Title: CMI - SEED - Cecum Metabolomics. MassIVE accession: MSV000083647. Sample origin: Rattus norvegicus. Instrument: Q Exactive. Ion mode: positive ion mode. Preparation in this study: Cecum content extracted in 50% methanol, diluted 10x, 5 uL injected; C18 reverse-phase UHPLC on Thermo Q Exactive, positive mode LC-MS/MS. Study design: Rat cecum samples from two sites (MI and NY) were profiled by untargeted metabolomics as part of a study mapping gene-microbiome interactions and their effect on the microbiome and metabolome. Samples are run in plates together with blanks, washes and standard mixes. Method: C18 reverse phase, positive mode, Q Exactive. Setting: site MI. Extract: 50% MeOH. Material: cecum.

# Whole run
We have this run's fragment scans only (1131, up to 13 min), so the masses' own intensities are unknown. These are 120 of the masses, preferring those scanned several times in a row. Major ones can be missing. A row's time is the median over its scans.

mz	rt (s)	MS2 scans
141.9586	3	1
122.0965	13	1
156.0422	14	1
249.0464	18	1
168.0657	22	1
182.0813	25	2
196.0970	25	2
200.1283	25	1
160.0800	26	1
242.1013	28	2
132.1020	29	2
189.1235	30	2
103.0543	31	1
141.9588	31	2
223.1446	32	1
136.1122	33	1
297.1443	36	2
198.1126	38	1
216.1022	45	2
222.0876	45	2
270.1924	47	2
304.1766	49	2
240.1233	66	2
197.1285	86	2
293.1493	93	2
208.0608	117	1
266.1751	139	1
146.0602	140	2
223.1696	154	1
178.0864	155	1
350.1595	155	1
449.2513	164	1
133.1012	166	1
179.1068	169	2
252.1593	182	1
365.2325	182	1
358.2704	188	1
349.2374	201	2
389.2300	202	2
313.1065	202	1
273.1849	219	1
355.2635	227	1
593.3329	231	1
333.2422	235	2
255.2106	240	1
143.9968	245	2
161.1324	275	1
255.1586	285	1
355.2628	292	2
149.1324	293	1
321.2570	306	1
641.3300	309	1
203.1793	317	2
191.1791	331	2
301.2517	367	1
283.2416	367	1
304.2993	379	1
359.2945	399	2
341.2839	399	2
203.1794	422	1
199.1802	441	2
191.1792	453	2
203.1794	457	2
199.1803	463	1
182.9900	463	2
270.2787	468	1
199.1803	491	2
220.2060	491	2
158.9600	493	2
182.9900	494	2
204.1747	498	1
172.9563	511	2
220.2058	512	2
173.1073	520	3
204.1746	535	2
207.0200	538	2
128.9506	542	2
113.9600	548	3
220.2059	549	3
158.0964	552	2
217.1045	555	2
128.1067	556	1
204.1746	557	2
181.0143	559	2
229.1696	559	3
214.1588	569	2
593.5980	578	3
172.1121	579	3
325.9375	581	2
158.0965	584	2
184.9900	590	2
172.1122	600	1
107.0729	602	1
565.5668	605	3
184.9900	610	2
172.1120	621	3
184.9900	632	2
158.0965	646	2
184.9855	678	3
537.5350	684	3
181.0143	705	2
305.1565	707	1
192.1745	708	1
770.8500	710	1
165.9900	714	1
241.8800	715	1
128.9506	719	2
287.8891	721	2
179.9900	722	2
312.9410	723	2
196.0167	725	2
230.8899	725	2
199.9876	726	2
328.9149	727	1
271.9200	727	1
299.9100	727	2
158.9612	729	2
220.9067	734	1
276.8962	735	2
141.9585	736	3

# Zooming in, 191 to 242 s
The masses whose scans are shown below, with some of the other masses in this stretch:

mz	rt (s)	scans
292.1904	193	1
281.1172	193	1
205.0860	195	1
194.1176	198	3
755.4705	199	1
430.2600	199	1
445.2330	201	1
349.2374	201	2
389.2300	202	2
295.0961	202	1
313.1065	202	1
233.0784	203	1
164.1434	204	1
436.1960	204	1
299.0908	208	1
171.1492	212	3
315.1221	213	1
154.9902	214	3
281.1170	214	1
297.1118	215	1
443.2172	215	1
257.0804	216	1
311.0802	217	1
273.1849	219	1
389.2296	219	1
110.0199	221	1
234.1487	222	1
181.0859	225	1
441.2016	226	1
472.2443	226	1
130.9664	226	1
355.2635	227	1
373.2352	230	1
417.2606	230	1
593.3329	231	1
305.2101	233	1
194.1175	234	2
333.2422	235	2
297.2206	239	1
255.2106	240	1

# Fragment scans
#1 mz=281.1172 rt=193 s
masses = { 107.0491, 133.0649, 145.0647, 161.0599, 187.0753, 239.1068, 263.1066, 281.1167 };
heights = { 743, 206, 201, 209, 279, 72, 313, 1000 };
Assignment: Ion formula C18H17O3+; adduct and structure open. Confidence 1.00.
Fragment ions:
- 281.1167 precursor
- 263.1066 C18H15O2+
- 239.1068 C16H15O2+
- 187.0753 C12H11O2+
- 161.0599 C10H9O2+
- 145.0647 C10H9O+
- 133.0649 C9H9O+
- 107.0491 C7H7O+

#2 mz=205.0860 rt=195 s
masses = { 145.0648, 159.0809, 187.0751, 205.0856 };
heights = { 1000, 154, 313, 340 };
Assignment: Ion formula C12H13O3+; adduct and structure open. Confidence 1.00.
Fragment ions:
- 205.0856 precursor
- 187.0751 C12H11O2+
- 159.0809 C11H11O+
- 145.0648 C10H9O+

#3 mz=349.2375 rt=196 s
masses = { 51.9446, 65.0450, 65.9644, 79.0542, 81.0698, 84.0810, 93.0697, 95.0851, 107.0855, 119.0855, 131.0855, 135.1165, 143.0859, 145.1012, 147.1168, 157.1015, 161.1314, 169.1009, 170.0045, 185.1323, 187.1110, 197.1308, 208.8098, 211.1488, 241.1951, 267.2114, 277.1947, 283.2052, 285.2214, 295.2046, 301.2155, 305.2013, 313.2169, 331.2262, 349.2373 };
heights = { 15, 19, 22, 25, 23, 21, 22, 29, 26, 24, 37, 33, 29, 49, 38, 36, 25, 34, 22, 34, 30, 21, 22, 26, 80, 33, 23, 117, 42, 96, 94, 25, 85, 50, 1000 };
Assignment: Ion C21H33O4+; neutral C21H32O4, RDBE 6; structure open.
Fragment ions:
- 349.2373 precursor
- 331.2262 C21H31O3+
- 313.2169 C21H29O2+
- 301.2155 C20H29O2+
- 295.2046 C21H27O+
- 285.2214 C20H29O+
- 283.2052 C20H27O+
- 277.1947 C21H25+
- 267.2114 C20H27+
- 241.1951 C18H25+
- 187.1110 C13H15O+
- 185.1323 C14H17+
- 169.1009 C13H13+
- 157.1015 C12H13+
- 147.1168 C11H15+
- 145.1012 C11H13+
- 143.0859 C11H11+
- 135.1165 C10H15+
- 131.0855 C10H11+
- 119.0855 C9H11+
- 107.0855 C8H11+
- 95.0851 C7H11+
- 93.0697 C7H9+
- 81.0698 C6H9+
- 79.0542 C6H7+

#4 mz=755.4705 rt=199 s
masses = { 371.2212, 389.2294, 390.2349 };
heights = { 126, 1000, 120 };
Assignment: Ion formula C42H68NaO10+; adduct and structure open. Confidence 0.95. Likely class: Fatty Acyls.
Fragment ions:
- 389.2294 C21H34NaO5+

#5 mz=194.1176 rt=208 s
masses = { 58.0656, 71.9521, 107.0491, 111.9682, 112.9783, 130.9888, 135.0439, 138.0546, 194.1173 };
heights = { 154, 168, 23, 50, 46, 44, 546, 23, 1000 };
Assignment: Likely formula C11H16NO2 ([M]+, ion C11H16NO2+). Confidence 0.81.
Fragment ions:
- 194.1173 precursor
- 138.0546 C7H8NO2+
- 135.0439 C8H7O2+
- 107.0491 C7H7O+
- 58.0656 C3H8N+
Candidates for C11H16NO2 [M]+, with the chance of each:
- (4-carboxyphenyl)methyl-trimethylazanium, C[N+](C)(C)Cc1ccc(C(=O)O)cc1, p=0.48
- (3-carboxyphenyl)methyl-trimethylazanium, C[N+](C)(C)Cc1cccc(C(=O)O)c1, p=0.03
- none of these, p=0.49

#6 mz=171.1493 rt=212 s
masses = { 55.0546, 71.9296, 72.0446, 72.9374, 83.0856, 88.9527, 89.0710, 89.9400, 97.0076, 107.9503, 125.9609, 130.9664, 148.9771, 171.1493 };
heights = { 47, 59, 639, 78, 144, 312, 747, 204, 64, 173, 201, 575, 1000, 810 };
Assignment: Tentative composition C9H19N2O+.

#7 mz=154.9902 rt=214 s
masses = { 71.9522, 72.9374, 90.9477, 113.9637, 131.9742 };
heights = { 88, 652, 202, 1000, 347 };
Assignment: Likely inorganic or metal-containing ion. Confidence 0.80.

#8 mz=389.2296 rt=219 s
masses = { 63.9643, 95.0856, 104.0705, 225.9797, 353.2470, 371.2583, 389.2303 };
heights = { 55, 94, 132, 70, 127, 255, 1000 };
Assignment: Tentative composition C21H34NaO5+. This scan alone may not settle the call.

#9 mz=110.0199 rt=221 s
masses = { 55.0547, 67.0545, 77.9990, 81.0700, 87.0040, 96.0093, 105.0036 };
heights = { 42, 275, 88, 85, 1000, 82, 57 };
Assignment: No annotation.

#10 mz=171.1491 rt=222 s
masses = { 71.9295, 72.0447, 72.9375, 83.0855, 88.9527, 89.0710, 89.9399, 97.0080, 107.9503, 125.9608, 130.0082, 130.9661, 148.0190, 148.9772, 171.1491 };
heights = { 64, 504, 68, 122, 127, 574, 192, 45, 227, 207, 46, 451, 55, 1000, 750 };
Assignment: Tentative composition C9H19N2O+. Some main peaks are unassigned, so the spectrum may be mixed.

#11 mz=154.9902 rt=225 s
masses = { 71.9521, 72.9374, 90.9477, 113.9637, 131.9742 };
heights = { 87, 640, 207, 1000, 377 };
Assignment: Likely inorganic or metal-containing ion. Confidence 0.80.

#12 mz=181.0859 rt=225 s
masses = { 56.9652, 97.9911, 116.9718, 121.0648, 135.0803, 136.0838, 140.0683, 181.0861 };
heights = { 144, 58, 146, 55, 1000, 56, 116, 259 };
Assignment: Likely formula C10H12O3 ([M+H]+, ion C10H13O3+). Confidence 0.96.
Fragment ions:
- 181.0861 precursor
- 135.0803 C9H11O+
- 121.0648 C8H9O+

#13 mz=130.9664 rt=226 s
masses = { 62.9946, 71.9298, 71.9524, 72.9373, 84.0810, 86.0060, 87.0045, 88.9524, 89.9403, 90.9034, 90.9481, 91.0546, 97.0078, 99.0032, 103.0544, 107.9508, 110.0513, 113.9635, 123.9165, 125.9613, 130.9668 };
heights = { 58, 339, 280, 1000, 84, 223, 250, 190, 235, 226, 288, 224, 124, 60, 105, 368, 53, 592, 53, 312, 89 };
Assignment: Likely inorganic or metal-containing ion. Confidence 0.80.

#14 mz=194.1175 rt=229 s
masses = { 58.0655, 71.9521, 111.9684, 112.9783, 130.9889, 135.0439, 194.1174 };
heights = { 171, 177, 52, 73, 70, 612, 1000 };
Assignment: Likely formula C11H16NO2 ([M]+, ion C11H16NO2+). Confidence 0.81.
Fragment ions:
- 194.1174 precursor
- 135.0439 C8H7O2+
- 58.0655 C3H8N+
Candidates for C11H16NO2 [M]+, with the chance of each:
- (4-carboxyphenyl)methyl-trimethylazanium, C[N+](C)(C)Cc1ccc(C(=O)O)cc1, p=0.48
- (3-carboxyphenyl)methyl-trimethylazanium, C[N+](C)(C)Cc1cccc(C(=O)O)c1, p=0.03
- none of these, p=0.49

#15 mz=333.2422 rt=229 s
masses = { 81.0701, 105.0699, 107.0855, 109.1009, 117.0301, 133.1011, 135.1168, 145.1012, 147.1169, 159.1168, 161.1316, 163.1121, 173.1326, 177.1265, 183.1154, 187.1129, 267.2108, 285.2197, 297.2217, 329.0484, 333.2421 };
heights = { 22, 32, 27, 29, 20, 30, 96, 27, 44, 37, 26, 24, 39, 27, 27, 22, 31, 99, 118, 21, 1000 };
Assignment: Likely formula C21H32O3 ([M+H]+, ion C21H33O3+). Confidence 0.89. Likely class: Steroids and steroid derivatives.
Fragment ions:
- 333.2421 precursor
- 297.2217 C21H29O+
- 285.2197 C20H29O+
- 267.2108 C20H27+
- 187.1129 C13H15O+
- 177.1265 C12H17O+
- 173.1326 C13H17+
- 163.1121 C11H15O+
- 161.1316 C12H17+
- 159.1168 C12H15+
- 147.1169 C11H15+
- 145.1012 C11H13+
- 135.1168 C10H15+
- 133.1011 C10H13+
- 109.1009 C8H13+
- 107.0855 C8H11+
- 105.0699 C8H9+
- 81.0701 C6H9+

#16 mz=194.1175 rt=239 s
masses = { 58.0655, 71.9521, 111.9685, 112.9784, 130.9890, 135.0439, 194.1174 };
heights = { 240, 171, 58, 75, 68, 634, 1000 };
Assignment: Likely formula C11H16NO2 ([M]+, ion C11H16NO2+). Confidence 0.81.
Fragment ions:
- 194.1174 precursor
- 135.0439 C8H7O2+
- 58.0655 C3H8N+
Candidates for C11H16NO2 [M]+, with the chance of each:
- (4-carboxyphenyl)methyl-trimethylazanium, C[N+](C)(C)Cc1ccc(C(=O)O)cc1, p=0.48
- (3-carboxyphenyl)methyl-trimethylazanium, C[N+](C)(C)Cc1cccc(C(=O)O)c1, p=0.03
- none of these, p=0.49

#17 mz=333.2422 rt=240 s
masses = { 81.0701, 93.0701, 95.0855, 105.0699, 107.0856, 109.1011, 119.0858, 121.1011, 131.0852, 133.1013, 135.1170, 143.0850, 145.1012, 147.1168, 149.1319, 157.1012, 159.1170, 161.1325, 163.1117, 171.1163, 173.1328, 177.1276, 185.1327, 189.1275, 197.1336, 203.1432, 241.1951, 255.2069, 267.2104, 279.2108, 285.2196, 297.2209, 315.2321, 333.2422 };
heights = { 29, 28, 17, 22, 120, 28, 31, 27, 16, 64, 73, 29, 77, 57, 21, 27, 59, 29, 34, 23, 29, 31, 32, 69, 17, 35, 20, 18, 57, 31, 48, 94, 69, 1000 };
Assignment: [M+H]+ of C21H32O3; a weak lead is Alfaxalone, CC(=O)C1CCC2C3CCC4CC(O)CCC4(C)C3C(=O)CC12C or something close to it. Confidence 0.63. Likely class: Steroids and steroid derivatives.
Fragment ions:
- 333.2422 precursor
- 315.2321 C21H31O2+
- 297.2209 C21H29O+
- 285.2196 C20H29O+
- 279.2108 C21H27+
- 267.2104 C20H27+
- 241.1951 C18H25+
- 203.1432 C14H19O+
- 189.1275 C13H17O+
- 185.1327 C14H17+
- 177.1276 C12H17O+
- 173.1328 C13H17+
- 171.1163 C13H15+
- 163.1117 C11H15O+
- 161.1325 C12H17+
- 159.1170 C12H15+
- 157.1012 C12H13+
- 149.1319 C11H17+
- 147.1168 C11H15+
- 145.1012 C11H13+
- 143.0850 C11H11+
- 135.1170 C10H15+
- 133.1013 C10H13+
- 131.0852 C10H11+
- 121.1011 C9H13+
- 119.0858 C9H11+
- 109.1011 C8H13+
- 107.0856 C8H11+
- 105.0699 C8H9+
- 95.0855 C7H11+
- 93.0701 C7H9+
- 81.0701 C6H9+
Candidates for C21H32O3 [M+H]+, with the chance of each:
- Alfaxalone, CC(=O)C1CCC2C3CCC4CC(O)CCC4(C)C3C(=O)CC12C, p=0.47
- CC(=O)C1CCC2C3CCC4CC(O)CCC4(C)C3C3OC3C12C, p=0.06
- none of these, p=0.47

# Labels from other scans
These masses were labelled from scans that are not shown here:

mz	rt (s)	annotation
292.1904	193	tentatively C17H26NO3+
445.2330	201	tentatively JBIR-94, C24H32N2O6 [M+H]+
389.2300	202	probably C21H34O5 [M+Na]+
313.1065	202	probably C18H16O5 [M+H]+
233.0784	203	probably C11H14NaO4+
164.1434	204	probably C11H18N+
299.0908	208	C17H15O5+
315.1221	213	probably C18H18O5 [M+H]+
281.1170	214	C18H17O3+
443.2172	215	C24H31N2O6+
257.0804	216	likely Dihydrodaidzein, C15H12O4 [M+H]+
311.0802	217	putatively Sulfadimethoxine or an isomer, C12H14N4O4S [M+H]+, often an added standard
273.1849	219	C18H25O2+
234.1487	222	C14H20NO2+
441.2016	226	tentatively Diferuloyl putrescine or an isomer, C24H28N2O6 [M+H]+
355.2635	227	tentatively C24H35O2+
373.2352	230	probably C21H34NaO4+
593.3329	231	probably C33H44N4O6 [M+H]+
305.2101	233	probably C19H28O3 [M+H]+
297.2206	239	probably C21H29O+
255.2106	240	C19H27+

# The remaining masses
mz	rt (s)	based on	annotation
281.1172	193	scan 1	C18H17O3+
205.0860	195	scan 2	C12H13O3+
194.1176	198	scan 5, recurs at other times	probably C11H16NO2 [M]+ (perhaps background, or a peak's tail)
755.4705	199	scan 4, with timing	probably [2M+Na]+ of the molecule that gives 389.2300 (C21H34O5)
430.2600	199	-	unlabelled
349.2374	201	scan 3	C21H33O4+
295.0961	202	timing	probably [M+H-H2O]+ of the molecule that gives 313.1065 (C18H16O5)
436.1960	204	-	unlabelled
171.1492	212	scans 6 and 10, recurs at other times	tentatively C9H19N2O+ (perhaps background, or a peak's tail)
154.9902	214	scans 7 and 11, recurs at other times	probably an inorganic or metal-containing ion (perhaps background, or a peak's tail)
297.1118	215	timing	probably [M+H-H2O]+ of the molecule that gives 315.1221 (C18H18O5)
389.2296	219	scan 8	tentatively C21H34NaO5+
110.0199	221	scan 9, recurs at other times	unlabelled (perhaps background, or a peak's tail)
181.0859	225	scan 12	probably C10H12O3 [M+H]+
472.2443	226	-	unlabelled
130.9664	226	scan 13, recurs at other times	probably an inorganic or metal-containing ion (perhaps background, or a peak's tail)
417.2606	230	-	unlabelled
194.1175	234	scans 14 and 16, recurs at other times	probably C11H16NO2 [M]+ (perhaps background, or a peak's tail)
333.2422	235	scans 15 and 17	tentatively Alfaxalone or an isomer, C21H32O3 [M+H]+

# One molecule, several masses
- At 202 s, 2 masses probably come from one molecule, C21H34O5: 389.2300 [M+Na]+ and 755.4705 [2M+Na]+.
- At 202 s, 2 masses probably come from one molecule, C18H16O5: 313.1065 [M+H]+ and 295.0961 [M+H-H2O]+.
- At 213 s, 2 masses probably come from one molecule, C18H18O5: 315.1221 [M+H]+ and 297.1118 [M+H-H2O]+.